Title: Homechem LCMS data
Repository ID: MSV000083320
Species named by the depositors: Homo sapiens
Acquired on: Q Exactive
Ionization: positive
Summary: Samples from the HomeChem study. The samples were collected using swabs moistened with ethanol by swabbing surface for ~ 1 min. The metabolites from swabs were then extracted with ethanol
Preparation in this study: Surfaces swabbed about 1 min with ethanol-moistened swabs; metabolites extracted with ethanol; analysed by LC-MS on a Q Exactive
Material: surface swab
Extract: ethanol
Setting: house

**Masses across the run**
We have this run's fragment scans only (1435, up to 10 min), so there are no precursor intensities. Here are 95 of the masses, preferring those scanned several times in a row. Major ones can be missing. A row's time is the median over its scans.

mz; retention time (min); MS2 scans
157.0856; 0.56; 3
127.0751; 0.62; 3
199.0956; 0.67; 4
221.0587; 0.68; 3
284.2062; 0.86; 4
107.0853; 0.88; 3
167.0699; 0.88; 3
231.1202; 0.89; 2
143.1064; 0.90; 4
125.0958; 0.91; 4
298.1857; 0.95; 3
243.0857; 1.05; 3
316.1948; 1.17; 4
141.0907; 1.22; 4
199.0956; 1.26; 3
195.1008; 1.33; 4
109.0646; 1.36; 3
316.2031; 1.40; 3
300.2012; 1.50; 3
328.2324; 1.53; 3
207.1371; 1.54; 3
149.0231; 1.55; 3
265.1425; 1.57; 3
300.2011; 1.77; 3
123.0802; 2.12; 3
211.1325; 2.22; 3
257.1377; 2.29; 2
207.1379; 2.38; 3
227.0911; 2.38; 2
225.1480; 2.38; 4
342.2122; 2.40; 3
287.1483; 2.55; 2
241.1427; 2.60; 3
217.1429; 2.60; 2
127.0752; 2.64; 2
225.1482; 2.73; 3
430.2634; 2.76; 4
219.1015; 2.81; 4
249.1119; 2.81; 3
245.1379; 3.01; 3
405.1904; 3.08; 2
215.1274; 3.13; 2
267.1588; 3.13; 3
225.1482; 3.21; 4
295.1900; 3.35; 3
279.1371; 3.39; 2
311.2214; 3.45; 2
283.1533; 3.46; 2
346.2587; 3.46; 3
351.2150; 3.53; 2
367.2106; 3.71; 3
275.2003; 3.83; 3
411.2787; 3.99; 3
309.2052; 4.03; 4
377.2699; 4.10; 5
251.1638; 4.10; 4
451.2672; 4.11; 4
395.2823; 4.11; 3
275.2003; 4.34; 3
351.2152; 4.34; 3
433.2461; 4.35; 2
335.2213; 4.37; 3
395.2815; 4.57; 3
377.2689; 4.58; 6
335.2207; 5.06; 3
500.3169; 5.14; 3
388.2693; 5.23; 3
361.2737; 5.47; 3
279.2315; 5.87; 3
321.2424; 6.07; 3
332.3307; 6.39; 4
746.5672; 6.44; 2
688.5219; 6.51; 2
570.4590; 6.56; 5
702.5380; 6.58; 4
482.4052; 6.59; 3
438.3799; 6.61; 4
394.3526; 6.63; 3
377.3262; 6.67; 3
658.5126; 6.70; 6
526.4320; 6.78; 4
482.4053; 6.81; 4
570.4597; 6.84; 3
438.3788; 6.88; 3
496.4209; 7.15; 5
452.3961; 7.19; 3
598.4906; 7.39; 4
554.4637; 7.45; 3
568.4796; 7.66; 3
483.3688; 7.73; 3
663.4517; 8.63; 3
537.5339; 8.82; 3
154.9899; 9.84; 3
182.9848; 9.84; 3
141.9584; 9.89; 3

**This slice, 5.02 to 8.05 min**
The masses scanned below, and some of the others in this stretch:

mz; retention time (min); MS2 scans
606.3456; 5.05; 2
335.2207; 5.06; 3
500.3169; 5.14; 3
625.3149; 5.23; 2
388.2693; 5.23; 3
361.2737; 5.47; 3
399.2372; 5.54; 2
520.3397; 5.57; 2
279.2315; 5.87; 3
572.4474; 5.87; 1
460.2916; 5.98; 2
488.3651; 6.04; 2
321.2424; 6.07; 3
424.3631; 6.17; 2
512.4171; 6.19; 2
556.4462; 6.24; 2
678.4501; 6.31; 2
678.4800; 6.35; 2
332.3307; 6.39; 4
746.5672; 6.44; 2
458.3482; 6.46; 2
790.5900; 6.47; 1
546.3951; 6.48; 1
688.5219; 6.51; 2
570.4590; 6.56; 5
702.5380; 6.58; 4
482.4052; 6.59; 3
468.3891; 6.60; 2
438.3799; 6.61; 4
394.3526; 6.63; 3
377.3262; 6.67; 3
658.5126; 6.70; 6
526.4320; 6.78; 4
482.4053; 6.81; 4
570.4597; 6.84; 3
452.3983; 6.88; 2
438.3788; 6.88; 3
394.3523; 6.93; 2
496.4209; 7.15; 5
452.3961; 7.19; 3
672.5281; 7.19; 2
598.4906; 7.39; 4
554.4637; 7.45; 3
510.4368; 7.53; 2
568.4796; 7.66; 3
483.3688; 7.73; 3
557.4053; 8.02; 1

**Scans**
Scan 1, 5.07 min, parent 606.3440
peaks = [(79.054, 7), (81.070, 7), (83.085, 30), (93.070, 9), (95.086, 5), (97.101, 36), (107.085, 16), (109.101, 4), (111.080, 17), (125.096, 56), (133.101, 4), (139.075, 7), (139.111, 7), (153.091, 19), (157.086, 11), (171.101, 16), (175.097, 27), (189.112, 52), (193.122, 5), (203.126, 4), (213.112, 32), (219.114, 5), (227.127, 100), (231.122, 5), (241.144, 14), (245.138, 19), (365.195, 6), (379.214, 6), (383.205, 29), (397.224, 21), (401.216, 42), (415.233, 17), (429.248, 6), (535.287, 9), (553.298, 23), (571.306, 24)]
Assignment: Tentative composition C29H52NO12+.
Assigned peaks:
m/z 79.054 C6H7+
m/z 81.070 C6H9+
m/z 83.085 C6H11+
m/z 93.070 C7H9+
m/z 95.086 C7H11+
m/z 97.101 C7H13+
m/z 107.085 C8H11+
m/z 109.101 C8H13+
m/z 111.080 C7H11O+
m/z 125.096 C8H13O+
m/z 133.101 C10H13+
m/z 139.075 C8H11O2+
m/z 139.111 C9H15O+
m/z 153.091 C9H13O2+
m/z 157.086 C8H13O3+
m/z 171.101 C9H15O3+
m/z 175.097 C8H15O4+
m/z 189.112 C9H17O4+
m/z 193.122 C12H17O2+
m/z 213.112 C11H17O4+
m/z 227.127 C12H19O4+
m/z 231.122 C11H19O5+
m/z 245.138 C12H21O5+
m/z 383.205 C20H31O7+
m/z 401.216 C20H33O8+
m/z 415.233 C21H35O8+ loss of C8H17NO4
m/z 429.248 C22H37O8+ loss of C7H15NO4
m/z 553.298 C29H45O10+ loss of 2 H2O + NH3

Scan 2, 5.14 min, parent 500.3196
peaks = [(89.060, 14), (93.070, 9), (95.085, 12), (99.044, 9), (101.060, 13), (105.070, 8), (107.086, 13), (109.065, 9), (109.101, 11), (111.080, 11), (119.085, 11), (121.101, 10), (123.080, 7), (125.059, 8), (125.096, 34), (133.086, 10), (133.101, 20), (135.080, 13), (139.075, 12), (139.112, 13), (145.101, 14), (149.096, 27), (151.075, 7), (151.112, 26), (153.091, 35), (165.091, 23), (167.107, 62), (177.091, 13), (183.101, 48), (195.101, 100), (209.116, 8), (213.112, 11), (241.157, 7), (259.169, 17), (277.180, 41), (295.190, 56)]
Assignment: C26H46NO8+; most likely C26H42O8 as [M+NH4]+. No structure assigned. A better scan would help confirm this. Confidence 0.83.
Assigned peaks:
m/z 89.060 C4H9O2+
m/z 93.070 C7H9+
m/z 95.085 C7H11+
m/z 99.044 C5H7O2+
m/z 101.060 C5H9O2+
m/z 105.070 C8H9+
m/z 107.086 C8H11+
m/z 109.065 C7H9O+
m/z 109.101 C8H13+
m/z 111.080 C7H11O+
m/z 119.085 C9H11+
m/z 121.101 C9H13+
m/z 123.080 C8H11O+
m/z 125.059 C7H9O2+
m/z 125.096 C8H13O+
m/z 133.086 C6H13O3+
m/z 133.101 C10H13+
m/z 135.080 C9H11O+
m/z 139.075 C8H11O2+
m/z 139.112 C9H15O+
m/z 145.101 C11H13+
m/z 149.096 C10H13O+
m/z 151.075 C9H11O2+
m/z 151.112 C10H15O+
m/z 153.091 C9H13O2+
m/z 165.091 C10H13O2+
m/z 167.107 C10H15O2+
m/z 177.091 C11H13O2+
m/z 183.101 C10H15O3+
m/z 195.101 C11H15O3+
m/z 209.116 C12H17O3+
m/z 213.112 C11H17O4+
m/z 259.169 C17H23O2+
m/z 277.180 C17H25O3+
m/z 295.190 C17H27O4+

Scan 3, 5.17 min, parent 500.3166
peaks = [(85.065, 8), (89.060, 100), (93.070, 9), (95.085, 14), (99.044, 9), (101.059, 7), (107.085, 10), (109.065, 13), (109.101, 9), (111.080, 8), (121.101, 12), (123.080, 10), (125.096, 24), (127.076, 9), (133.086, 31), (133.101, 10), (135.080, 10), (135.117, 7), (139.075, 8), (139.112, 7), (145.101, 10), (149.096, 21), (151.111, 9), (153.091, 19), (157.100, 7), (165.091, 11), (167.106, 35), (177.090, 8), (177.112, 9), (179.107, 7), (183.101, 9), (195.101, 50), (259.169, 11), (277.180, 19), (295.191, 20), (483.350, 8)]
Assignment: By mass alone: 151.111 C10H15O+, 149.096 C10H13O+, 145.101 C11H13+, 139.112 C9H15O+, 135.117 C10H15+, 135.080 C9H11O+, 133.101 C10H13+, 133.086 C6H13O3+, 127.076 C7H11O2+, 125.096 C8H13O+, 123.080 C8H11O+, 121.101 C9H13+, 111.080 C7H11O+, 109.101 C8H13+, 109.065 C7H9O+, 107.085 C8H11+, 101.059 C5H9O2+, 99.044 C5H7O2+, 95.085 C7H11+, 93.070 C7H9+, 89.060 C4H9O2+, 85.065 C5H9O+. Possible markers: 133.086 (polyethylene glycol unit), 89.060 (polyethylene glycol unit).

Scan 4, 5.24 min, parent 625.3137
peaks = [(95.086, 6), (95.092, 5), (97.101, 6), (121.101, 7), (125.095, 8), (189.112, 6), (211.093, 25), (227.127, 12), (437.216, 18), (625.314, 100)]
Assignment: By mass alone: 121.101 C9H13+, 97.101 C7H13+, 95.086 C7H11+.

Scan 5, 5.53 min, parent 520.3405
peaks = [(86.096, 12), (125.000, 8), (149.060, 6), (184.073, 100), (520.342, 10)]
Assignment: Likely the lipid LPC 18:2 (C26H50NO7P, [M+H]+). Confidence 0.83.
Assigned peaks:
m/z 86.096 C5H12N+
m/z 125.000 C2H6O4P+
m/z 149.060 C9H9O2+
m/z 184.073 C5H15NO4P+
m/z 520.342 precursor

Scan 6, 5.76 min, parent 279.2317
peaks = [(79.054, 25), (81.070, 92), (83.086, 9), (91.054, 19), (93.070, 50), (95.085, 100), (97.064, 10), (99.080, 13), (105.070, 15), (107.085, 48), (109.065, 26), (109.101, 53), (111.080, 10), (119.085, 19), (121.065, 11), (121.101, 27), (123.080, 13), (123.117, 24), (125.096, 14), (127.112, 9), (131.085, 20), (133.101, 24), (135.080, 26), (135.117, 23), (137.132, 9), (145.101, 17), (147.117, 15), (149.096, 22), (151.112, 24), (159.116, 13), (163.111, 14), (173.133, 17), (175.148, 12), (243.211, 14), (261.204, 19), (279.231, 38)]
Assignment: The ion is C18H31O2+. A better scan would help confirm this. Confidence 0.93.
Assigned peaks:
m/z 79.054 C6H7+
m/z 81.070 C6H9+ loss of C12H22O2
m/z 83.086 C6H11+ loss of C12H20O2
m/z 91.054 C7H7+ loss of C11H24O2
m/z 93.070 C7H9+ loss of C11H22O2
m/z 95.085 C7H11+ loss of C11H20O2
m/z 97.064 C6H9O+ loss of C12H22O
m/z 99.080 C6H11O+ loss of C12H20O
m/z 105.070 C8H9+ loss of C10H22O2
m/z 107.085 C8H11+ loss of C10H20O2
m/z 109.065 C7H9O+ loss of C11H22O
m/z 109.101 C8H13+ loss of C10H18O2
m/z 111.080 C7H11O+ loss of C11H20O
m/z 119.085 C9H11+ loss of C9H20O2
m/z 121.065 C8H9O+ loss of C10H22O
m/z 121.101 C9H13+ loss of C9H18O2
m/z 123.080 C8H11O+ loss of C10H20O
m/z 123.117 C9H15+ loss of C9H16O2
m/z 125.096 C8H13O+ loss of C10H18O
m/z 127.112 C8H15O+ loss of C10H16O
m/z 131.085 C10H11+
m/z 133.101 C10H13+ loss of C8H18O2
m/z 135.080 C9H11O+ loss of C9H20O
m/z 135.117 C10H15+ loss of C8H16O2
m/z 137.132 C10H17+ loss of C8H14O2
m/z 145.101 C11H13+
m/z 147.117 C11H15+ loss of C7H16O2
m/z 149.096 C10H13O+ loss of C8H18O
m/z 151.112 C10H15O+ loss of C8H16O
m/z 163.111 C11H15O+ loss of C7H16O
m/z 175.148 C13H19+ loss of C5H12O2
m/z 243.211 C18H27+ loss of 2 H2O
m/z 279.231 precursor

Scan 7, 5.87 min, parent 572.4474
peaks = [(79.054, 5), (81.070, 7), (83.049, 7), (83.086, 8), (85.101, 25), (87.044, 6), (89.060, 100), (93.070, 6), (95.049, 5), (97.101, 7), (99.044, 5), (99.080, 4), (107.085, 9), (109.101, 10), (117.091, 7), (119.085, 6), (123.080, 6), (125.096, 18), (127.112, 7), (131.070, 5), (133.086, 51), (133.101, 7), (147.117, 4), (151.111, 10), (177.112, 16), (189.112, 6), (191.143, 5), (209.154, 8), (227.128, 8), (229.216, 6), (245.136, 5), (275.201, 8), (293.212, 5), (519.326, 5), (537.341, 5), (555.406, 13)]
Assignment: By mass alone: 151.111 C10H15O+, 133.101 C10H13+, 133.086 C6H13O3+, 127.112 C8H15O+, 125.096 C8H13O+, 123.080 C8H11O+, 119.085 C9H11+, 117.091 C6H13O2+, 109.101 C8H13+, 107.085 C8H11+, 97.101 C7H13+, 93.070 C7H9+, 89.060 C4H9O2+, 87.044 C4H7O2+, 85.101 C6H13+, 83.086 C6H11+, 83.049 C5H7O+, 81.070 C6H9+. Possible markers: 133.086 (polyethylene glycol unit), 89.060 (polyethylene glycol unit).

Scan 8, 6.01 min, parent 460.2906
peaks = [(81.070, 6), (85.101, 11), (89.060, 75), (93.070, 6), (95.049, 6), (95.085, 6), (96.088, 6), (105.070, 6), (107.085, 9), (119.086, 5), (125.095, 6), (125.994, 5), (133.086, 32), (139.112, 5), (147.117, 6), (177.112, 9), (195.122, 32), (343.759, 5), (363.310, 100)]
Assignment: C23H42NO8+; most likely C23H38O8 as [M+NH4]+. No structure assigned. A better scan would help confirm this. Confidence 0.74.
Assigned peaks:
m/z 81.070 C6H9+
m/z 85.101 C6H13+
m/z 89.060 C4H9O2+
m/z 93.070 C7H9+
m/z 95.049 C6H7O+
m/z 95.085 C7H11+
m/z 105.070 C8H9+
m/z 107.085 C8H11+
m/z 119.086 C9H11+
m/z 125.095 C8H13O+
m/z 133.086 C6H13O3+
m/z 139.112 C9H15O+
m/z 147.117 C11H15+
m/z 177.112 C8H17O4+
m/z 195.122 C8H19O5+

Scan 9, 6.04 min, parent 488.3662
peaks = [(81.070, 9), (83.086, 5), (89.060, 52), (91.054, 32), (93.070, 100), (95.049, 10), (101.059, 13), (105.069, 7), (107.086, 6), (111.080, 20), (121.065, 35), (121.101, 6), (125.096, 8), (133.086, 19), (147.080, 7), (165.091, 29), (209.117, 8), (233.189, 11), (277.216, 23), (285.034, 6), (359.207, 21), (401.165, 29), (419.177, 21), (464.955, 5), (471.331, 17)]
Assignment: By mass alone: 133.086 C6H13O3+, 125.096 C8H13O+, 121.101 C9H13+, 121.065 C8H9O+, 111.080 C7H11O+, 107.086 C8H11+, 105.069 C8H9+, 101.059 C5H9O2+, 95.049 C6H7O+, 93.070 C7H9+, 91.054 C7H7+, 89.060 C4H9O2+, 83.086 C6H11+, 81.070 C6H9+. Possible markers: 133.086 (polyethylene glycol unit), 91.054 (benzyl or tropylium), 89.060 (polyethylene glycol unit).

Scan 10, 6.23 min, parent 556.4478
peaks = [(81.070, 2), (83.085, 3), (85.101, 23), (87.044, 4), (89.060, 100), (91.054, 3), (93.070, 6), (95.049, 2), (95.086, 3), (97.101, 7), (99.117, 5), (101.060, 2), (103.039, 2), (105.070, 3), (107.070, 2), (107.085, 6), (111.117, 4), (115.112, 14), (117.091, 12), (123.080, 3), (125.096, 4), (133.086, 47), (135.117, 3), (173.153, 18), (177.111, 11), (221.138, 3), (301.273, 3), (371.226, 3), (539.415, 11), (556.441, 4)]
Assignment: By mass alone: 173.153 C10H21O2+, 133.086 C6H13O3+, 117.091 C6H13O2+, 115.112 C7H15O+, 107.085 C8H11+, 97.101 C7H13+, 93.070 C7H9+, 89.060 C4H9O2+, 85.101 C6H13+. Possible markers: 133.086 (polyethylene glycol unit), 89.060 (polyethylene glycol unit).

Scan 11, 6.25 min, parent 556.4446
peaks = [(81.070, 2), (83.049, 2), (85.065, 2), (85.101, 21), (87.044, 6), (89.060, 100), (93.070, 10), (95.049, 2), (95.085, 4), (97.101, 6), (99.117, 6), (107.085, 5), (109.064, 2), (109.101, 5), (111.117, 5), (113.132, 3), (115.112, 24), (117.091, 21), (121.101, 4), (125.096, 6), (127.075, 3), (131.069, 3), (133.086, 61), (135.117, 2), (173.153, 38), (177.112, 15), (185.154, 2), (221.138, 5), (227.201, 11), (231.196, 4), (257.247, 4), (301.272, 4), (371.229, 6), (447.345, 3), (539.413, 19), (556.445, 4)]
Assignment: By mass alone: 173.153 C10H21O2+, 133.086 C6H13O3+, 125.096 C8H13O+, 117.091 C6H13O2+, 115.112 C7H15O+, 111.117 C8H15+, 107.085 C8H11+, 99.117 C7H15+, 97.101 C7H13+, 93.070 C7H9+, 89.060 C4H9O2+, 87.044 C4H7O2+, 85.101 C6H13+. Possible markers: 133.086 (polyethylene glycol unit), 89.060 (polyethylene glycol unit).

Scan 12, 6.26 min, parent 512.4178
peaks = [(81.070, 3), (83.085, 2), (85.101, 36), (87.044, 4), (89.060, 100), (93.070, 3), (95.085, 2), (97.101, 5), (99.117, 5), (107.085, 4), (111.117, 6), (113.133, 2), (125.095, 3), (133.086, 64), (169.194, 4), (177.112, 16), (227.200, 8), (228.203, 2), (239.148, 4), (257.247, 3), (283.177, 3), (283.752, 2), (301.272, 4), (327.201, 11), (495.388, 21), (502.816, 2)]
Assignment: Tentatively Dodecylheptaglycol, CCCCCCCCCCCCOCCOCCOCCOCCOCCOCCOCCO or a related isomer (C26H54O8, [M+NH4]+). Confidence 0.70. Likely class: Organooxygen compounds.
Assigned peaks:
m/z 85.101 C6H13+
m/z 89.060 C4H9O2+
m/z 97.101 C7H13+
m/z 99.117 C7H15+
m/z 107.085 C8H11+
m/z 111.117 C8H15+
m/z 133.086 C6H13O3+
m/z 177.112 C8H17O4+
m/z 227.200 C14H27O2+
m/z 239.148 C10H23O6+
m/z 327.201 C14H31O8+ loss of C12H27N
m/z 495.388 C26H55O8+ loss of NH3

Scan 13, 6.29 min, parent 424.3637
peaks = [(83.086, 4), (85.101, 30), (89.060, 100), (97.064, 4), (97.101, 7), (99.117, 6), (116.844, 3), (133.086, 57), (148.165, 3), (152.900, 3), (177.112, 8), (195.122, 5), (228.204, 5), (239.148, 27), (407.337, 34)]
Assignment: [M+NH4]+ of C22H46O6; probably Laureth-5, CCCCCCCCCCCCOCCOCCOCCOCCOCCO or a near isomer. Confidence 0.81. Likely class: Organooxygen compounds.
Assigned peaks:
m/z 83.086 C6H11+
m/z 85.101 C6H13+
m/z 97.101 C7H13+
m/z 99.117 C7H15+
m/z 195.122 C8H19O5+
m/z 239.148 C10H23O6+ loss of C12H27N
m/z 407.337 C22H47O6+ loss of NH3

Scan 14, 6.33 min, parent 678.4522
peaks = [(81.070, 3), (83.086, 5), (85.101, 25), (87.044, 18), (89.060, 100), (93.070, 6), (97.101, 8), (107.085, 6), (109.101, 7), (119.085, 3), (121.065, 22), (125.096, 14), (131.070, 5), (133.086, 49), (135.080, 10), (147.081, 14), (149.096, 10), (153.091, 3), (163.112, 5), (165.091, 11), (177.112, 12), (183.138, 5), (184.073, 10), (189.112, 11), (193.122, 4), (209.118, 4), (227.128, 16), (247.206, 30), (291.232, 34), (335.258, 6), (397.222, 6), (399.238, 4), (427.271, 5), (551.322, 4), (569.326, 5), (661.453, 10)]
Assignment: By mass alone: 163.112 C11H15O+, 149.096 C10H13O+, 135.080 C9H11O+, 133.086 C6H13O3+, 125.096 C8H13O+, 121.065 C8H9O+, 109.101 C8H13+, 107.085 C8H11+, 97.101 C7H13+, 93.070 C7H9+, 89.060 C4H9O2+, 87.044 C4H7O2+, 85.101 C6H13+. Possible markers: 133.086 (polyethylene glycol unit), 89.060 (polyethylene glycol unit).

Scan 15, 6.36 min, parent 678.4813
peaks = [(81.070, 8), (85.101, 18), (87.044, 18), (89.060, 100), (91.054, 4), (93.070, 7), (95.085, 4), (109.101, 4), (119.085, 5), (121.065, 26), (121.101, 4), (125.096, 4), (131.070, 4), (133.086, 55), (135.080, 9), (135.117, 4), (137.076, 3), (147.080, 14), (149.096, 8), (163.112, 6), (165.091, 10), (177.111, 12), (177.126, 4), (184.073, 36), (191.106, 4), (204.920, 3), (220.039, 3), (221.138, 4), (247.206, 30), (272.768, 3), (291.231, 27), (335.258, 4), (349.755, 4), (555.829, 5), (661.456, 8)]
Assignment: By mass alone: 163.112 C11H15O+, 149.096 C10H13O+, 133.086 C6H13O3+, 121.065 C8H9O+, 119.085 C9H11+, 93.070 C7H9+, 89.060 C4H9O2+, 87.044 C4H7O2+, 85.101 C6H13+, 81.070 C6H9+. Possible markers: 133.086 (polyethylene glycol unit), 89.060 (polyethylene glycol unit).

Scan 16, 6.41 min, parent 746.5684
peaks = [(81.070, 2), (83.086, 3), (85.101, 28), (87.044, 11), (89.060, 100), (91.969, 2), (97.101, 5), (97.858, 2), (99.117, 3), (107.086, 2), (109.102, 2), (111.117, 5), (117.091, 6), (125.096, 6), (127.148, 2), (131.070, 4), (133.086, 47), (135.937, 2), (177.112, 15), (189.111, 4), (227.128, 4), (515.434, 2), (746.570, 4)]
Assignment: By mass alone: 133.086 C6H13O3+, 125.096 C8H13O+, 117.091 C6H13O2+, 111.117 C8H15+, 97.101 C7H13+, 89.060 C4H9O2+, 87.044 C4H7O2+, 85.101 C6H13+. Possible markers: 133.086 (polyethylene glycol unit), 89.060 (polyethylene glycol unit).

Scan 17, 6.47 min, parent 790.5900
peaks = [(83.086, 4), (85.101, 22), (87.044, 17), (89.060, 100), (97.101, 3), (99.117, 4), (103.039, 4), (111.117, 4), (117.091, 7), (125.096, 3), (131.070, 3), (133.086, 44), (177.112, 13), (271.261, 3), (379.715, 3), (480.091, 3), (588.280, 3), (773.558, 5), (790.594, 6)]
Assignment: C39H84NO14+; most likely C39H80O14 as [M+NH4]+. No structure assigned. Confidence 0.84.
Assigned peaks:
m/z 85.101 C6H13+
m/z 87.044 C4H7O2+
m/z 89.060 C4H9O2+
m/z 117.091 C6H13O2+
m/z 133.086 C6H13O3+
m/z 177.112 C8H17O4+
m/z 773.558 C39H81O14+ loss of NH3
m/z 790.594 precursor
Structure candidates for C39H80O14 [M+NH4]+, most likely first:
0.45 CCCCCCCCCCCCCOCCOCCOCCOCCOCCOCCOCCOCCOCCOCCOCCOCCOCCO
0.05 CC(C)CCCCCCCCCCOCCOCCOCCOCCOCCOCCOCCOCCOCCOCCOCCOCCOCCO
0.50 other

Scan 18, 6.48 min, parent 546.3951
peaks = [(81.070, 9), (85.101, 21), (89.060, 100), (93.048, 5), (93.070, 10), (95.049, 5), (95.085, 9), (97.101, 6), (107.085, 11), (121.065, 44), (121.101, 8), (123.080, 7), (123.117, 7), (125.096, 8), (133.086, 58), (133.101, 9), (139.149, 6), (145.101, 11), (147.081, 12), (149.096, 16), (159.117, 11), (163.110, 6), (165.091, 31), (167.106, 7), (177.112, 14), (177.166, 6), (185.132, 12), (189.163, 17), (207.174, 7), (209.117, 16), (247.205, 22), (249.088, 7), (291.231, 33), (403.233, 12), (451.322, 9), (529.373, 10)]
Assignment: By mass alone: 159.117 C12H15+, 149.096 C10H13O+, 145.101 C11H13+, 133.101 C10H13+, 133.086 C6H13O3+, 125.096 C8H13O+, 123.117 C9H15+, 123.080 C8H11O+, 121.101 C9H13+, 121.065 C8H9O+, 107.085 C8H11+, 97.101 C7H13+, 95.085 C7H11+, 95.049 C6H7O+, 93.070 C7H9+, 89.060 C4H9O2+, 85.101 C6H13+, 81.070 C6H9+. Possible markers: 133.086 (polyethylene glycol unit), 89.060 (polyethylene glycol unit).

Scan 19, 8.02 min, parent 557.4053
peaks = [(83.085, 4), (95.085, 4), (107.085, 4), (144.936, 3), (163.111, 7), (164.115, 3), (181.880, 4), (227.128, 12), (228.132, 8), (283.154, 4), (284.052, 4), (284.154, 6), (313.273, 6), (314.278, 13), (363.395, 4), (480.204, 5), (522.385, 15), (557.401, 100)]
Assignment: By mass alone: 107.085 C8H11+, 95.085 C7H11+, 83.085 C6H11+.

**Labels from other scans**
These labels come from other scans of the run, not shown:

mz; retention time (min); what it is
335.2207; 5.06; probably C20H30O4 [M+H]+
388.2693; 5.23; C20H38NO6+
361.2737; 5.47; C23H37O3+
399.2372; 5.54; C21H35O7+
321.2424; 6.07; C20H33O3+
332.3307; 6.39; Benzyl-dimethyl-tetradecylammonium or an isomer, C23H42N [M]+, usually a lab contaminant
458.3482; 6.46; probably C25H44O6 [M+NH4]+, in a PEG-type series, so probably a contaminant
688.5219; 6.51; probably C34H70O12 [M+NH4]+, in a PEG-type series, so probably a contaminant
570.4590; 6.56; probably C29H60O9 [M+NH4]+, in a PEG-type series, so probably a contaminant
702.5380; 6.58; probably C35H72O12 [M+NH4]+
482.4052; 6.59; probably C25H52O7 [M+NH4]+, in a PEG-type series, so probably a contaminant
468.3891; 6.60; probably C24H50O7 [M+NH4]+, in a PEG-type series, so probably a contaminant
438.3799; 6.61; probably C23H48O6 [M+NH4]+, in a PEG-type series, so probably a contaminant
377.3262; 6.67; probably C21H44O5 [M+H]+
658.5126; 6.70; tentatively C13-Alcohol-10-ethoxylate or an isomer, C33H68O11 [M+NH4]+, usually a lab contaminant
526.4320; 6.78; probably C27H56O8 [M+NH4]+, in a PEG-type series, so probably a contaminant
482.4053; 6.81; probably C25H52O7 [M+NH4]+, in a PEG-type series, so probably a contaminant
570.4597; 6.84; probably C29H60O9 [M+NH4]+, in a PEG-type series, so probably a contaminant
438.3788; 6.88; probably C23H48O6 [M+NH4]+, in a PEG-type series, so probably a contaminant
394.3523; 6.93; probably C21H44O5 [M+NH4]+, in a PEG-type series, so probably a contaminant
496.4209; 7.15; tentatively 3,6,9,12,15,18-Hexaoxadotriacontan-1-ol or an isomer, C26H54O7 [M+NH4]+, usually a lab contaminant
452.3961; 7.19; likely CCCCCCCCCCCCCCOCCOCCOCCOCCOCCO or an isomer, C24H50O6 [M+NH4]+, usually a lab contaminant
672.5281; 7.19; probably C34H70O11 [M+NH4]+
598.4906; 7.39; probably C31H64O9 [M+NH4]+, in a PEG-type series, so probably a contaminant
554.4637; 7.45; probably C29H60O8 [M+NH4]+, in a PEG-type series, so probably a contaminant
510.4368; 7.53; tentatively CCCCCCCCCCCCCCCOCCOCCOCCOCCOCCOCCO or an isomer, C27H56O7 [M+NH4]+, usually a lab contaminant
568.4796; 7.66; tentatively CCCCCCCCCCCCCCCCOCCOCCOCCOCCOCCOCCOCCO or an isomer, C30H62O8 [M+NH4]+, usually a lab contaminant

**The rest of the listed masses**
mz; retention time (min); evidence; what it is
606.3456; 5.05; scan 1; tentatively C29H52NO12+
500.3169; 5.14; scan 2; probably C26H42O8 [M+NH4]+
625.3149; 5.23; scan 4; unlabelled
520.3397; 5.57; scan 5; likely LPC 18:2, C26H50NO7P [M+H]+
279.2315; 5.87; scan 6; probably C18H31O2+
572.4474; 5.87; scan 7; unlabelled
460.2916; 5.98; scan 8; probably C23H38O8 [M+NH4]+
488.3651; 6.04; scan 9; unlabelled
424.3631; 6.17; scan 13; likely Laureth-5 or an isomer, C22H46O6 [M+NH4]+, usually a lab contaminant
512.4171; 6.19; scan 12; tentatively Dodecylheptaglycol or an isomer, C26H54O8 [M+NH4]+, usually a lab contaminant
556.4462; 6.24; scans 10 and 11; unlabelled
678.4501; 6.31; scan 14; unlabelled
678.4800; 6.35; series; likely a PEG-type polymer or detergent, one of a series with steps of C2H4O
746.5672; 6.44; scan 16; unlabelled
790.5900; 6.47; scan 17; probably C39H80O14 [M+NH4]+
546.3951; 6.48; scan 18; unlabelled
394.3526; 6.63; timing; probably [M+NH4]+ of the molecule that gives 377.3262 (C21H44O5)
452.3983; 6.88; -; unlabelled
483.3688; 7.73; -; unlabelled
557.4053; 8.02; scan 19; unlabelled

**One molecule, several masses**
- At 6.67 min, 2 masses probably come from one molecule, C21H44O5: 377.3262 [M+H]+ and 394.3526 [M+NH4]+.